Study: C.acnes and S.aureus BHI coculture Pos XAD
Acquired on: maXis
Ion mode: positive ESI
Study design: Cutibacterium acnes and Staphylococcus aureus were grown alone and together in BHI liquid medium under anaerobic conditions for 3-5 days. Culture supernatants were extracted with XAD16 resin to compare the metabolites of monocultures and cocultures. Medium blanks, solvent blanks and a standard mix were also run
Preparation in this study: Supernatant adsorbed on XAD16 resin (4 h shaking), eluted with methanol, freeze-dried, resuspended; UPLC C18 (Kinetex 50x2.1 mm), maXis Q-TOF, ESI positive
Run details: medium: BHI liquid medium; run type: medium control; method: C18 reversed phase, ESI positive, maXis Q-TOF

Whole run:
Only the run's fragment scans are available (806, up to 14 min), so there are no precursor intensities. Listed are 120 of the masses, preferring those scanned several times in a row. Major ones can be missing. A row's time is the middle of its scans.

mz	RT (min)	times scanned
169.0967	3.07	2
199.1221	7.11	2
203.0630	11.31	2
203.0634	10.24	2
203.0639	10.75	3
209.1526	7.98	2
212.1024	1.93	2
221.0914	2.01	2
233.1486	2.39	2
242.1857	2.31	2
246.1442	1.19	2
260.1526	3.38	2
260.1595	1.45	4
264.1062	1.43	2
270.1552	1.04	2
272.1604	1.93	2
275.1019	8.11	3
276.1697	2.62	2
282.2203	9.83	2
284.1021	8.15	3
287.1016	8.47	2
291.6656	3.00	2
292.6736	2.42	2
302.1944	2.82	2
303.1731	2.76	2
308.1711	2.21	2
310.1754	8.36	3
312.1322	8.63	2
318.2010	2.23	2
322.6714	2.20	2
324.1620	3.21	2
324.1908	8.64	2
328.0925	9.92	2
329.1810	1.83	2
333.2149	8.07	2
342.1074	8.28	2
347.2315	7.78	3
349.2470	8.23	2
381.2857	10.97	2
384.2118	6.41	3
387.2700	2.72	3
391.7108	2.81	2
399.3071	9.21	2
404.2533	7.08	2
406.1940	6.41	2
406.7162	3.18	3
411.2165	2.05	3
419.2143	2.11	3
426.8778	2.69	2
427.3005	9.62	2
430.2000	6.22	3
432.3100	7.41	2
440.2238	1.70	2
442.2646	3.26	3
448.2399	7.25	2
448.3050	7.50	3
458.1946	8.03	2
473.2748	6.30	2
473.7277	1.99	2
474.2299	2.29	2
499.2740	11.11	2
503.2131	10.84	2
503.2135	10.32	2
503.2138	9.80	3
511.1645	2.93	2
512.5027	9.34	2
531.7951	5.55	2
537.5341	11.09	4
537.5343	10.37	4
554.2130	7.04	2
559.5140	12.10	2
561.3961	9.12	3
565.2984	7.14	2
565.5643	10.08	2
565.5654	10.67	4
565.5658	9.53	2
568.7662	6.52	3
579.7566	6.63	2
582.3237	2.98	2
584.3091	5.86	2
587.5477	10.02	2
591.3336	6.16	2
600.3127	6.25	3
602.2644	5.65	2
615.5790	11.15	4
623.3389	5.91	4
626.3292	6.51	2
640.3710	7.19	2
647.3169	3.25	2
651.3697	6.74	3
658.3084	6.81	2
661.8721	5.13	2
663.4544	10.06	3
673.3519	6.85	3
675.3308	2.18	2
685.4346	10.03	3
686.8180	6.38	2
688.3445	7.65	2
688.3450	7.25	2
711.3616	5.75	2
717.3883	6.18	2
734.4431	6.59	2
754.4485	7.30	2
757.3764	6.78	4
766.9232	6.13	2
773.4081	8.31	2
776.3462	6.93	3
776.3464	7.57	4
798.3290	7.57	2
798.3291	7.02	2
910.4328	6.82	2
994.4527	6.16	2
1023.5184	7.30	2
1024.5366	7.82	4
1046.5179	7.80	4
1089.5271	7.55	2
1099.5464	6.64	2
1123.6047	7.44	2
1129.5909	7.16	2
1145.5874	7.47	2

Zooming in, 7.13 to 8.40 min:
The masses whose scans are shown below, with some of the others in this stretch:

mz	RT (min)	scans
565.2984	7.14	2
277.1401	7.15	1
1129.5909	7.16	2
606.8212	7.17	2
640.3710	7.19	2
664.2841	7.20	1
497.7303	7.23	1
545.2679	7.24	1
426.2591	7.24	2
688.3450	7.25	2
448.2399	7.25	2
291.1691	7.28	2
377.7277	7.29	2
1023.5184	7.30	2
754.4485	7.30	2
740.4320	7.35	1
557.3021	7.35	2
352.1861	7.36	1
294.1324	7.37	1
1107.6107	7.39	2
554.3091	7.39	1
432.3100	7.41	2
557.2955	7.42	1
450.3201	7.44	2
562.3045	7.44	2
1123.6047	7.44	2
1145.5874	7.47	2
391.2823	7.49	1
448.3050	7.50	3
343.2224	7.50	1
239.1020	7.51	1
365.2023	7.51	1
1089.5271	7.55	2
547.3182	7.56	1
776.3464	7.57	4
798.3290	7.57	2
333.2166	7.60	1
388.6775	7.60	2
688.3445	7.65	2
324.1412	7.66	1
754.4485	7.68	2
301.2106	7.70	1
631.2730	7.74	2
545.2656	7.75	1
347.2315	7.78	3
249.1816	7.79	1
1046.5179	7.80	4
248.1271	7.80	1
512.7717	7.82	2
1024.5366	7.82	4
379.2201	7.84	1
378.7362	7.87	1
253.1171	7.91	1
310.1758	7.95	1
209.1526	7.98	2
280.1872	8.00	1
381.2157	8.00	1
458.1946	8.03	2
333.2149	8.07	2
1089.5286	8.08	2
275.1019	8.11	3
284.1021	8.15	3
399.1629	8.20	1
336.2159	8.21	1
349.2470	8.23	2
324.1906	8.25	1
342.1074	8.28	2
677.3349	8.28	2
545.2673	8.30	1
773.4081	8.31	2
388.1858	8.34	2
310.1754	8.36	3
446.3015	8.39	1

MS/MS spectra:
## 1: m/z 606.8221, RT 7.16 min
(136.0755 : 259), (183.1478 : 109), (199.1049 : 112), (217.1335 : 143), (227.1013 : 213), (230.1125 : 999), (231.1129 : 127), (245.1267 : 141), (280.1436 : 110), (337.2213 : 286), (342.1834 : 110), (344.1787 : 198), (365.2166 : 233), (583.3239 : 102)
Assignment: Fragments with one fitting formula: 136.0755 C8H10NO+. Often a marker: 136.0755 (tyrosine immonium); isomers are possible.

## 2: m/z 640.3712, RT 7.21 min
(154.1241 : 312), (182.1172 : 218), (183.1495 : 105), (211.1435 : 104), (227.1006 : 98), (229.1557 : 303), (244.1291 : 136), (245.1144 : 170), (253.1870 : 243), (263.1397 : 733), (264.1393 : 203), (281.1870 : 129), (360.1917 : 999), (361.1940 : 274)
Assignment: No confident match or formula.

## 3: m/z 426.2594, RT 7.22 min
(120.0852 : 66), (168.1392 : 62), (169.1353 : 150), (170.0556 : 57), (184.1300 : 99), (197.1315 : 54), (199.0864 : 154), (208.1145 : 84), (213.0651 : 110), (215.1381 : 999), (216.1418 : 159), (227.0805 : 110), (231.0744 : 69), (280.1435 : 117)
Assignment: Best ion formula, uncertain: C21H36N3O6+. This scan alone may not settle the call.
Assigned peaks:
- m/z 280.1435 C19H20O2+•
- m/z 231.0744 C12H11N2O3+
- m/z 227.0805 C13H11N2O2+
- m/z 215.1381 C10H19N2O3+
- m/z 213.0651 C12H9N2O2+
- m/z 199.0864 C12H11N2O+
- m/z 197.1315 C15H17+
- m/z 170.0556 C6H8N3O3+

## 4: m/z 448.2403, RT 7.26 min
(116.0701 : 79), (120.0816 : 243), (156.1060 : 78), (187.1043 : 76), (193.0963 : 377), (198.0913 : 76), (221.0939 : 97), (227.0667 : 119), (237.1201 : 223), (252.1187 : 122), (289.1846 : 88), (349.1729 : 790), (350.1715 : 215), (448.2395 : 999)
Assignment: Best ion formula, uncertain: C21H35N3NaO6+. This ion alone may not settle the call.
Assigned peaks:
- m/z 448.2395 precursor
- m/z 237.1201 C10H18N2NaO3+
- m/z 198.0913 C13H12NO+
- m/z 193.0963 C10H13N2O2+
- m/z 187.1043 C6H16N2NaO3+
- m/z 116.0701 C5H10NO2+

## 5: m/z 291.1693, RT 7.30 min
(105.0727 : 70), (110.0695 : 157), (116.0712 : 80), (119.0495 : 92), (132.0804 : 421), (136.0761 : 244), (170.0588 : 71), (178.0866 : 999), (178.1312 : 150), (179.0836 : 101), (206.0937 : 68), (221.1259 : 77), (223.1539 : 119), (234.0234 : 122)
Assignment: C16H23N2O3+; most likely C16H22N2O3 as [M+H]+. No structure assigned. Likely class: Carboxylic acids and derivatives.
Assigned peaks:
- m/z 178.0866 C10H12NO2+
- m/z 136.0761 C8H10NO+
- m/z 132.0804 C9H10N+
- m/z 119.0495 C8H7O+
- m/z 116.0712 C5H10NO2+

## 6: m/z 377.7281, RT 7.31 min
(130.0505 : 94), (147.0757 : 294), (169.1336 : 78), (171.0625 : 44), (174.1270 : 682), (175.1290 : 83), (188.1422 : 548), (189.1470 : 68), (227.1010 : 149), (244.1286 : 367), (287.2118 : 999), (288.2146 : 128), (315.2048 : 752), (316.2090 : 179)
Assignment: Fragments with one fitting formula: 174.1270 C12H16N+, 169.1336 C9H17N2O+, 147.0757 C5H11N2O3+.

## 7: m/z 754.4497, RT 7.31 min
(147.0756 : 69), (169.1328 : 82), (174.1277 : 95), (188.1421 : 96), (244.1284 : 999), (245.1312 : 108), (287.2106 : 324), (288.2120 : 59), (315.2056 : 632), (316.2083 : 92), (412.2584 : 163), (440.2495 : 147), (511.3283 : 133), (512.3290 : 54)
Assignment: Fragments with one fitting formula: 174.1277 C12H16N+, 147.0756 C5H11N2O3+.

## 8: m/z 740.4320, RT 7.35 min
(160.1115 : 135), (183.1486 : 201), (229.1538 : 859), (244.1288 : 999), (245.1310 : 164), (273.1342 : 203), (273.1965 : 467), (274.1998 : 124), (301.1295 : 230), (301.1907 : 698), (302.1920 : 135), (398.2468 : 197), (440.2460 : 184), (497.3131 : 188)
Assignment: Best ion formula, uncertain: C38H58N7O8+. The call may need more than this one scan.
Assigned peaks:
- m/z 440.2460 C15H34N7O8+
- m/z 301.1907 C18H25N2O2+
- m/z 301.1295 C15H17N4O3+
- m/z 273.1965 C17H25N2O+
- m/z 273.1342 C14H17N4O2+
- m/z 229.1538 C11H21N2O3+
- m/z 183.1486 C10H19N2O+
- m/z 160.1115 C11H14N+

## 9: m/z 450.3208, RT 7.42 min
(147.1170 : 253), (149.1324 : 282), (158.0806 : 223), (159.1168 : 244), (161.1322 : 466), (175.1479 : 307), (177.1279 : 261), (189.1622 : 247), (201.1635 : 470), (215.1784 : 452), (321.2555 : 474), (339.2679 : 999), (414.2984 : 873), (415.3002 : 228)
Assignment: Tentatively Glycoursodeoxycholic acid, CC(CCC(=O)NCC(=O)O)C1CCC2C3C(O)CC4CC(O)CCC4(C)C3CCC12C (C26H43NO5, [M+H]+). Likely class: Steroids and steroid derivatives.
Chance of each structure for C26H43NO5 [M+H]+:
- Glycoursodeoxycholic acid, CC(CCC(=O)NCC(=O)O)C1CCC2C3C(O)CC4CC(O)CCC4(C)C3CCC12C (0.53)
- glycodeoxycholic acid, CC(CCC(=O)NCC(=O)O)C1CCC2C3CCC4CC(O)CCC4(C)C3CC(O)C12C (0.03)
- something else (0.44)
Assigned peaks:
- m/z 414.2984 C26H40NO3+
- m/z 339.2679 C24H35O+
- m/z 321.2555 C24H33+
- m/z 215.1784 C16H23+
- m/z 201.1635 C15H21+
- m/z 189.1622 C14H21+
- m/z 177.1279 C12H17O+
- m/z 175.1479 C13H19+
- m/z 161.1322 C12H17+
- m/z 159.1168 C12H15+
- m/z 158.0806 C7H12NO3+
- m/z 149.1324 C11H17+
- m/z 147.1170 C11H15+

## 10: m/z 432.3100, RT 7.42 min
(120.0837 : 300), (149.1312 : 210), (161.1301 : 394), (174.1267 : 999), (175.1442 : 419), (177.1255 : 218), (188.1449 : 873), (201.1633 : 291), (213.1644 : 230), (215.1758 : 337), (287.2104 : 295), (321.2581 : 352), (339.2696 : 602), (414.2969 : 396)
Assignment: Ion formula C26H42NO4+; adduct and structure open.

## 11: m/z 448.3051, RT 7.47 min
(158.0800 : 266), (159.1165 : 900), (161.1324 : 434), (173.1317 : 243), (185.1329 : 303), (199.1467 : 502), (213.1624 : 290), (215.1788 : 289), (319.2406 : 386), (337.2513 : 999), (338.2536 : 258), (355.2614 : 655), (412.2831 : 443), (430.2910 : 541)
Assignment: Ion formula C26H42NO5+; adduct and structure open. Likely class: Steroids and steroid derivatives.
Assigned peaks:
- m/z 430.2910 C26H40NO4+
- m/z 412.2831 C26H38NO3+
- m/z 355.2614 C24H35O2+
- m/z 337.2513 C24H33O+
- m/z 319.2406 C24H31+
- m/z 215.1788 C16H23+
- m/z 213.1624 C16H21+
- m/z 199.1467 C15H19+
- m/z 185.1329 C14H17+
- m/z 173.1317 C13H17+
- m/z 161.1324 C12H17+
- m/z 159.1165 C12H15+
- m/z 158.0800 C7H12NO3+

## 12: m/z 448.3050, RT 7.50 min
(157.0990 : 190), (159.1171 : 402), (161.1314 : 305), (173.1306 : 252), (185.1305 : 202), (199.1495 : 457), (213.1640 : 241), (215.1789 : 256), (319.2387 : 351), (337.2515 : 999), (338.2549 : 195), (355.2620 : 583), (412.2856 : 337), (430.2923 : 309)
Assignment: C26H42NO5+; most likely C26H41NO5 as [M+H]+. No structure assigned. Likely class: Steroids and steroid derivatives.
Assigned peaks:
- m/z 430.2923 C26H40NO4+
- m/z 412.2856 C26H38NO3+
- m/z 355.2620 C24H35O2+
- m/z 337.2515 C24H33O+
- m/z 215.1789 C16H23+
- m/z 213.1640 C16H21+
- m/z 161.1314 C12H17+
- m/z 159.1171 C12H15+

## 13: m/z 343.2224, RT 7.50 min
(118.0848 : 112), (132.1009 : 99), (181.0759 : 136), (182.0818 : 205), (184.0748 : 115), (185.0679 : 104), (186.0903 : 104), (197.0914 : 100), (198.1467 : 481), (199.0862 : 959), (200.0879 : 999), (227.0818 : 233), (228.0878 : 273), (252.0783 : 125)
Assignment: Fragments with one fitting formula: 118.0848 C5H12NO2+.

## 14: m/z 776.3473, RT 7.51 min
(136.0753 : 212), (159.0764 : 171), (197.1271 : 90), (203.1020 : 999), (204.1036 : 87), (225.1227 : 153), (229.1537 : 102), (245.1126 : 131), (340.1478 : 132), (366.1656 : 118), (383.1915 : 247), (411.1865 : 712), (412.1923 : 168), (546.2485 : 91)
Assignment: C35H50N7O13+; most likely C35H49N7O13 as [M+H]+. No structure assigned. Likely class: Polypeptides.
Chance of each structure for C35H49N7O13 [M+H]+:
- CC(C)CC(NC(=O)C1CCC(=O)N1)C(=O)NC(CC(=O)O)C(=O)NC(C)C(=O)NC(Cc1ccc(O)cc1)C(=O)N1CCCC1C(=O)NC(CO)C(=O)O (in silico) (0.10)
- something else (0.90)
Assigned peaks:
- m/z 229.1537 C11H21N2O3+
- m/z 225.1227 C11H17N2O3+
- m/z 197.1271 C10H17N2O2+
- m/z 159.0764 C6H11N2O3+
- m/z 136.0753 C8H10NO+

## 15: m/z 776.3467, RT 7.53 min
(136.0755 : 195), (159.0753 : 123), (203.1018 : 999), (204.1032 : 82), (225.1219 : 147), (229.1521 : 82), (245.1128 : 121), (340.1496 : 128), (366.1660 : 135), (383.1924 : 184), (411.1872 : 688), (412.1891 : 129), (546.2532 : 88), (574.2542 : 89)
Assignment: C35H50N7O13+; most likely C35H49N7O13 as [M+H]+. No structure assigned. Likely class: Polypeptides.
Chance of each structure for C35H49N7O13 [M+H]+:
- CC(C)CC(NC(=O)C1CCC(=O)N1)C(=O)NC(CC(=O)O)C(=O)NC(C)C(=O)NC(Cc1ccc(O)cc1)C(=O)N1CCCC1C(=O)NC(CO)C(=O)O (in silico) (0.10)
- something else (0.90)
Assigned peaks:
- m/z 574.2542 C32H36N3O7+
- m/z 383.1924 C17H27N4O6+
- m/z 225.1219 C11H17N2O3+
- m/z 203.1018 C8H15N2O4+
- m/z 159.0753 C6H11N2O3+
- m/z 136.0755 C8H10NO+

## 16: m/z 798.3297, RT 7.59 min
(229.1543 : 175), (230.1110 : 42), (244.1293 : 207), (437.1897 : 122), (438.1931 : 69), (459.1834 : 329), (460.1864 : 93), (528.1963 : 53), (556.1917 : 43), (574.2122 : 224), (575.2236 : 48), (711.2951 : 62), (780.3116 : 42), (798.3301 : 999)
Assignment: Appears at about the same time as scan 14, and the two masses fit one molecule, C35H49N7O13, as [M+H]+ there and [M+Na]+ here. That would make the ion C35H49N7NaO13+.
Assigned peaks:
- m/z 798.3301 precursor
- m/z 780.3116 C35H47N7NaO12+

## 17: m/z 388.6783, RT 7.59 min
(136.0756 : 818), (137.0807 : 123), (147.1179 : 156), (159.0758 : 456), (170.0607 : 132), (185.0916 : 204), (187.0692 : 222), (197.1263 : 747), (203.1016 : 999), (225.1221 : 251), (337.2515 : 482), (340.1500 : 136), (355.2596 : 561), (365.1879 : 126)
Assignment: Fragments with one fitting formula: 159.0758 C6H11N2O3+, 136.0756 C8H10NO+. Often a marker: 136.0756 (tyrosine immonium); isomers are possible.

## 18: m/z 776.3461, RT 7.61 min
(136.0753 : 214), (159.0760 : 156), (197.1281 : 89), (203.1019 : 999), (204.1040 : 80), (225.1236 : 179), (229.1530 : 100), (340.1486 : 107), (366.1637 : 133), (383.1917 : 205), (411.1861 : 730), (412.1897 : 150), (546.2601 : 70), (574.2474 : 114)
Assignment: C35H50N7O13+; most likely C35H49N7O13 as [M+H]+. No structure assigned. Likely class: Polypeptides.
Chance of each structure for C35H49N7O13 [M+H]+:
- CC(C)CC(NC(=O)C1CCC(=O)N1)C(=O)NC(CC(=O)O)C(=O)NC(C)C(=O)NC(Cc1ccc(O)cc1)C(=O)N1CCCC1C(=O)NC(CO)C(=O)O (in silico) (0.10)
- something else (0.90)
Assigned peaks:
- m/z 229.1530 C11H21N2O3+
- m/z 225.1236 C11H17N2O3+
- m/z 203.1019 C8H15N2O4+
- m/z 197.1281 C10H17N2O2+
- m/z 159.0760 C6H11N2O3+
- m/z 136.0753 C8H10NO+

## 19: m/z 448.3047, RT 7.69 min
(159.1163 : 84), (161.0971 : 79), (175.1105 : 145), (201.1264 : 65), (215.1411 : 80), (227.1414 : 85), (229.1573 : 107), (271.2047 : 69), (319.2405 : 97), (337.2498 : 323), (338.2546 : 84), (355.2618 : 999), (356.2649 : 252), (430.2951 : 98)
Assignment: Ion formula C26H42NO5+; adduct and structure open. Likely class: Steroids and steroid derivatives.
Assigned peaks:
- m/z 430.2951 C26H40NO4+
- m/z 355.2618 C24H35O2+
- m/z 337.2498 C24H33O+
- m/z 319.2405 C24H31+
- m/z 271.2047 C19H27O+
- m/z 229.1573 C16H21O+
- m/z 227.1414 C16H19O+
- m/z 215.1411 C15H19O+
- m/z 201.1264 C14H17O+
- m/z 175.1105 C12H15O+
- m/z 159.1163 C12H15+

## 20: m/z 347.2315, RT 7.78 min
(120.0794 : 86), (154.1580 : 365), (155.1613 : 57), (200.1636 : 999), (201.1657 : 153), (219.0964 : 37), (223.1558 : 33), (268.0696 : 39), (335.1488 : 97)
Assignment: C20H31N2O3+; most likely C20H30N2O3 as [M+H]+. No structure assigned. This scan alone may not settle the call.
Assigned peaks:
- m/z 200.1636 C11H22NO2+
- m/z 154.1580 C10H20N+

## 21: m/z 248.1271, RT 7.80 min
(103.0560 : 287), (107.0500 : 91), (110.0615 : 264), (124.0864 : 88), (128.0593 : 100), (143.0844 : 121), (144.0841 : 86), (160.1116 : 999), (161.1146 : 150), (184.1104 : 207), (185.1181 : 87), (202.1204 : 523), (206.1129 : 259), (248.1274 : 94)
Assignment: Losses from the precursor: CH2O2 + H2O to 184.1104. Fragments with one fitting formula: 160.1116 C11H14N+, 143.0844 C11H11+.

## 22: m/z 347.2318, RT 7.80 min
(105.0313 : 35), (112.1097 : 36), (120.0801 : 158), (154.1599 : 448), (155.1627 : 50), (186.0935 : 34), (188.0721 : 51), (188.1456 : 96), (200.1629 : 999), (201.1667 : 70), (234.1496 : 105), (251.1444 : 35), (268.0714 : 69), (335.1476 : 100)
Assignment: C20H31N2O3+; most likely C20H30N2O3 as [M+H]+. No structure assigned. This scan alone may not settle the call.
Assigned peaks:
- m/z 234.1496 C14H20NO2+
- m/z 200.1629 C11H22NO2+

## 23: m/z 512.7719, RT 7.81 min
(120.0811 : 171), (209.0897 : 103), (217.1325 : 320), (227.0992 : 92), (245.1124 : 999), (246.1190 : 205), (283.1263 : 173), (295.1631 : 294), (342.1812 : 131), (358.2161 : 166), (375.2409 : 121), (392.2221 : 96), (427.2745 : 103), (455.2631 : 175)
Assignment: No annotation.

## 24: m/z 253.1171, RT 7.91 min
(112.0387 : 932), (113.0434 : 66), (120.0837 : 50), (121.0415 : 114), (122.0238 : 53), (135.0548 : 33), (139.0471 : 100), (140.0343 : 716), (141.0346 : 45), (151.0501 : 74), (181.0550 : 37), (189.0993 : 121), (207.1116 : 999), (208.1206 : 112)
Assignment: C12H17N2O4+; most likely C12H16N2O4 as [M+H]+. No structure assigned. Likely class: Carboxylic acids and derivatives.
Chance of each structure for C12H16N2O4 [M+H]+:
- CC(C)CC(NC(=O)c1cccc(=O)[nH]1)C(=O)O (0.07)
- CC(C)CC(NC(=O)c1ncccc1O)C(=O)O (in silico) (0.05)
- CCC(C)C(NC(=O)c1ncccc1O)C(=O)O (0.03)
- something else (0.85)
Assigned peaks:
- m/z 208.1206 C11H16N2O2+•
- m/z 207.1116 C11H15N2O2+
- m/z 151.0501 C7H7N2O2+
- m/z 140.0343 C6H6NO3+
- m/z 122.0238 C6H4NO2+
- m/z 112.0387 C5H6NO2+

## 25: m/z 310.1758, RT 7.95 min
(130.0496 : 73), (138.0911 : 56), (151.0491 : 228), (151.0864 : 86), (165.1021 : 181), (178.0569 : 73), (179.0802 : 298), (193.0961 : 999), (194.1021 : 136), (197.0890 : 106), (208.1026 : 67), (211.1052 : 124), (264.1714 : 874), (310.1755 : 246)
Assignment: C15H24N3O4+; most likely C15H23N3O4 as [M+H]+. No structure assigned.
Assigned peaks:
- m/z 310.1755 precursor
- m/z 264.1714 C14H22N3O2+
- m/z 193.0961 C10H13N2O2+
- m/z 179.0802 C9H11N2O2+
- m/z 165.1021 C9H13N2O+
- m/z 151.0864 C8H11N2O+
- m/z 151.0491 C7H7N2O2+
- m/z 138.0911 C8H12NO+
- m/z 130.0496 C5H8NO3+

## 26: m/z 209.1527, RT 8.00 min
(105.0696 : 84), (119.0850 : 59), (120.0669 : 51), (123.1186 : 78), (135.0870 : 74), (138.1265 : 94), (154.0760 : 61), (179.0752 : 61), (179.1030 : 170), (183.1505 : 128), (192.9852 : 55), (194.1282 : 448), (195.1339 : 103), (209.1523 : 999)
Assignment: Best ion formula, uncertain: C13H21O2+.

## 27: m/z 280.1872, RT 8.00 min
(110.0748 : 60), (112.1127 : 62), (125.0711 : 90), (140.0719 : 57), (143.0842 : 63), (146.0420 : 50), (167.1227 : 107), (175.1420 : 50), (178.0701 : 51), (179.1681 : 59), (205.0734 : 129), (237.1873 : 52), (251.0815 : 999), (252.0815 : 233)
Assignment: Fragments with one fitting formula: 112.1127 C7H14N+.

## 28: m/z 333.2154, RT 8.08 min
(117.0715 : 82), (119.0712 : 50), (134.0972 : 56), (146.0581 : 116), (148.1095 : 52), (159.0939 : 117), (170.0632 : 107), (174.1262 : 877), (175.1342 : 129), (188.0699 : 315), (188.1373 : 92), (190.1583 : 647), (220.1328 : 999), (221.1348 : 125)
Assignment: Tentative formulas, best first: C19H29N2O3+, score 0.24.

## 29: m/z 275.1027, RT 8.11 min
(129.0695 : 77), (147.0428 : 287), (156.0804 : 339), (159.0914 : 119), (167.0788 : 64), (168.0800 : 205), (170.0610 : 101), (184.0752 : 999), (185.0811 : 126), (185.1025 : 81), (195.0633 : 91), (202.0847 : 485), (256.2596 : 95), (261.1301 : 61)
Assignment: Fragments with one fitting formula: 159.0914 C10H11N2+, 156.0804 C11H10N+, 129.0695 C10H9+. Tentative formulas, best first: C14H15N2O4+, score 0.43.

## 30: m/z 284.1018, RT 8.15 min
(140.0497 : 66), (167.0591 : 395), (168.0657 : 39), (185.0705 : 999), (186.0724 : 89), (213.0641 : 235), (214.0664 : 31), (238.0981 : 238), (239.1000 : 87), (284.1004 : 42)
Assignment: Tentatively 2-(9H-pyrido[3,4-b]indole-3-carbonylamino)propanoic acid, CC(NC(=O)c1cc2c(cn1)[nH]c1ccccc12)C(=O)O (C15H13N3O3, [M+H]+). Likely class: Indoles and derivatives.
Chance of each structure for C15H13N3O3 [M+H]+:
- 2-(9H-pyrido[3,4-b]indole-3-carbonylamino)propanoic acid, CC(NC(=O)c1cc2c(cn1)[nH]c1ccccc12)C(=O)O (0.51)
- CC(NC(=O)c1nccc2c1[nH]c1ccccc12)C(=O)O (in silico) (0.08)
- something else (0.41)
Assigned peaks:
- m/z 284.1004 precursor
- m/z 238.0981 C14H12N3O+
- m/z 213.0641 C12H9N2O2+
- m/z 185.0705 C11H9N2O+
- m/z 167.0591 C11H7N2+
- m/z 140.0497 C10H6N+

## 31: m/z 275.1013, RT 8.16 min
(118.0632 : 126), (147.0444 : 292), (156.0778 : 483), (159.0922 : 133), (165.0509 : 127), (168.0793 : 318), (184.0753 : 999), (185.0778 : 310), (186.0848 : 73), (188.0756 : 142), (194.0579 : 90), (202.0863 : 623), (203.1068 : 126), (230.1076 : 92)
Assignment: Tentative formulas, best first: C14H15N2O4+, score 0.92. The first would be C14H14N2O4 as [M+H]+. If C14H15N2O4+: assigned ions: 203.1068 C13H15O2+, 202.0863 C12H12NO2+, 184.0753 C12H10NO+, 168.0793 C12H10N+, 147.0444 C9H7O2+.

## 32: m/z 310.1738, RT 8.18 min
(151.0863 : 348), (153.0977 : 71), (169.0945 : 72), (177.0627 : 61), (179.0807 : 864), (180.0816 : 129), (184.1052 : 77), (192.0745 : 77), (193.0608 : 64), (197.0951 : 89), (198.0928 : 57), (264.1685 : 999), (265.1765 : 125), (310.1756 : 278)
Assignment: C15H24N3O4+; most likely C15H23N3O4 as [M+H]+. No structure assigned. This scan alone may not settle the call.
Assigned peaks:
- m/z 310.1756 precursor
- m/z 265.1765 C14H23N3O2+•
- m/z 264.1685 C14H22N3O2+
- m/z 197.0951 C14H13O+
- m/z 193.0608 C9H9N2O3+
- m/z 179.0807 C9H11N2O2+
- m/z 151.0863 C8H11N2O+

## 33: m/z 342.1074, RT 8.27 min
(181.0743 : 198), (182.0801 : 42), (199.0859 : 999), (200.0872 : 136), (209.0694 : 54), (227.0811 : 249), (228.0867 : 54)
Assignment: C17H16N3O5+; most likely C17H15N3O5 as [M+H]+. No structure assigned.
Chance of each structure for C17H15N3O5 [M+H]+:
- Cc1nc(C(=O)NC(CC(=O)O)C(=O)O)cc2c1[nH]c1ccccc12 (in silico) (0.22)
- something else (0.78)
Assigned peaks:
- m/z 227.0811 C13H11N2O2+
- m/z 209.0694 C13H9N2O+
- m/z 199.0859 C12H11N2O+
- m/z 181.0743 C12H9N2+

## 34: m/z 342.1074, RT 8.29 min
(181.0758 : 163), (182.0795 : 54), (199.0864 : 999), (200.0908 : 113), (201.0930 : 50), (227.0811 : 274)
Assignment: C17H16N3O5+; most likely C17H15N3O5 as [M+H]+. No structure assigned.
Chance of each structure for C17H15N3O5 [M+H]+:
- Cc1nc(C(=O)NC(CC(=O)O)C(=O)O)cc2c1[nH]c1ccccc12 (in silico) (0.22)
- something else (0.78)
Assigned peaks:
- m/z 227.0811 C13H11N2O2+
- m/z 199.0864 C12H11N2O+
- m/z 181.0758 C12H9N2+

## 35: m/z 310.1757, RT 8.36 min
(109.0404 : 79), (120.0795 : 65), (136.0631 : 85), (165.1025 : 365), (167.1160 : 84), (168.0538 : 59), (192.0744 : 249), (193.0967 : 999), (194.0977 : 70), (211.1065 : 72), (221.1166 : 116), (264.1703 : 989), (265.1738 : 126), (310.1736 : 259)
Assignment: C15H24N3O4+; most likely C15H23N3O4 as [M+H]+. No structure assigned. Likely class: Carboxylic acids and derivatives.
Assigned peaks:
- m/z 310.1736 precursor
- m/z 264.1703 C14H22N3O2+
- m/z 221.1166 C13H17O3+
- m/z 211.1065 C10H15N2O3+
- m/z 193.0967 C10H13N2O2+
- m/z 165.1025 C9H13N2O+

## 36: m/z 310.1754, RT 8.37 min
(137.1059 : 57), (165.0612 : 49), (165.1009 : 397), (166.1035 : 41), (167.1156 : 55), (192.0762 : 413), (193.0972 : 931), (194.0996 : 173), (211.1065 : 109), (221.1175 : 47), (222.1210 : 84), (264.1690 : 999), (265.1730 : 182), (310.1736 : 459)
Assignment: C15H24N3O4+; most likely C15H23N3O4 as [M+H]+. No structure assigned. Likely class: Carboxylic acids and derivatives.
Assigned peaks:
- m/z 310.1736 precursor
- m/z 264.1690 C14H22N3O2+
- m/z 221.1175 C13H17O3+
- m/z 211.1065 C10H15N2O3+
- m/z 193.0972 C10H13N2O2+
- m/z 192.0762 C9H10N3O2+
- m/z 165.1009 C9H13N2O+
- m/z 137.1059 C8H13N2+

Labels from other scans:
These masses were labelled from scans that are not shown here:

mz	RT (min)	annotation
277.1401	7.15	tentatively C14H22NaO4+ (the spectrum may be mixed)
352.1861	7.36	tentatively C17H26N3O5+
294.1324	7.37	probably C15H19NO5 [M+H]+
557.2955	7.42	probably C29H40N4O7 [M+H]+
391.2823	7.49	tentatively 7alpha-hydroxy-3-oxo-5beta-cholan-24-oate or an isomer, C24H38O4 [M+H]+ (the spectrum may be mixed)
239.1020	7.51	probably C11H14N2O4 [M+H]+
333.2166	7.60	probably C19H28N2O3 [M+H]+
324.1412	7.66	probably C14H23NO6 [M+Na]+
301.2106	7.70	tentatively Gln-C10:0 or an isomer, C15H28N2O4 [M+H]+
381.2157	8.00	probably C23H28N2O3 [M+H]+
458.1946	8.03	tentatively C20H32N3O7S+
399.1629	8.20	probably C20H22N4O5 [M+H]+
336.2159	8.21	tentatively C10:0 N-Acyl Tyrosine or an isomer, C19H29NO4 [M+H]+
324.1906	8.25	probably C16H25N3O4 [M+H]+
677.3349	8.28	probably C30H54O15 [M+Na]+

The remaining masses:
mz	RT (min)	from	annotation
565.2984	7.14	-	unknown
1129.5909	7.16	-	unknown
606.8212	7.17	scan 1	unknown
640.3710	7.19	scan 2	unknown
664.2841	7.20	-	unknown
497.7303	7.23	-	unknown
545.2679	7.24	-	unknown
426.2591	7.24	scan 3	tentatively C21H36N3O6+
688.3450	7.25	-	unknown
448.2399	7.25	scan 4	tentatively C21H35N3NaO6+
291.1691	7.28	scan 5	probably C16H22N2O3 [M+H]+
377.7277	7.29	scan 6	unknown
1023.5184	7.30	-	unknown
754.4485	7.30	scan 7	unknown
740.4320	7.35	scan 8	tentatively C38H58N7O8+
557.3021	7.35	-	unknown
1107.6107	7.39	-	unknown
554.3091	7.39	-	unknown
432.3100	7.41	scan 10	probably C26H42NO4+
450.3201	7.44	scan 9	tentatively Glycoursodeoxycholic acid, C26H43NO5 [M+H]+
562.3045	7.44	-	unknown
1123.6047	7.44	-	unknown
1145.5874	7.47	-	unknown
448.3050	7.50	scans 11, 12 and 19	probably C26H41NO5 [M+H]+
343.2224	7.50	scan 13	unknown
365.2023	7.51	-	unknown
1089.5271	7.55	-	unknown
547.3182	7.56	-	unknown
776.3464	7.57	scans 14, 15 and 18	probably C35H49N7O13 [M+H]+
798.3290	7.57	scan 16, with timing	probably [M+Na]+ of the molecule that gives 776.3464 (C35H49N7O13)
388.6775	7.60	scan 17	unknown
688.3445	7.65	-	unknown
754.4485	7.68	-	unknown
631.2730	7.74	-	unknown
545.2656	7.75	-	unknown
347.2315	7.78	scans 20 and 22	probably C20H30N2O3 [M+H]+
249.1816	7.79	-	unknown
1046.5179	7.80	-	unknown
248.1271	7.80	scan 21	unknown
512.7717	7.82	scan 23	unknown
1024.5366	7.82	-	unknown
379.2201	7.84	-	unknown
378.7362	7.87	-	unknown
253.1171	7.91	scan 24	probably C12H16N2O4 [M+H]+
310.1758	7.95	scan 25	probably C15H23N3O4 [M+H]+
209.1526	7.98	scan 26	tentatively C13H21O2+
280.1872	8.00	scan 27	unknown
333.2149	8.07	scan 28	unknown
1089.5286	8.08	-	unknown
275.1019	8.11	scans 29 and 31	unknown
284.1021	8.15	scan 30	tentatively 2-(9H-pyrido[3,4-b]indole-3-carbonylamino)propanoic acid, C15H13N3O3 [M+H]+
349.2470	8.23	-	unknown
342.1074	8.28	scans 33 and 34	probably C17H15N3O5 [M+H]+
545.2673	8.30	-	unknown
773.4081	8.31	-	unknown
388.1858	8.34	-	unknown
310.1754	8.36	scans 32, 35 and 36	probably C15H23N3O4 [M+H]+
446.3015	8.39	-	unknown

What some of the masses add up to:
- At 7.57 min, 2 masses probably come from one molecule, C35H49N7O13: 776.3464 [M+H]+ and 798.3290 [M+Na]+.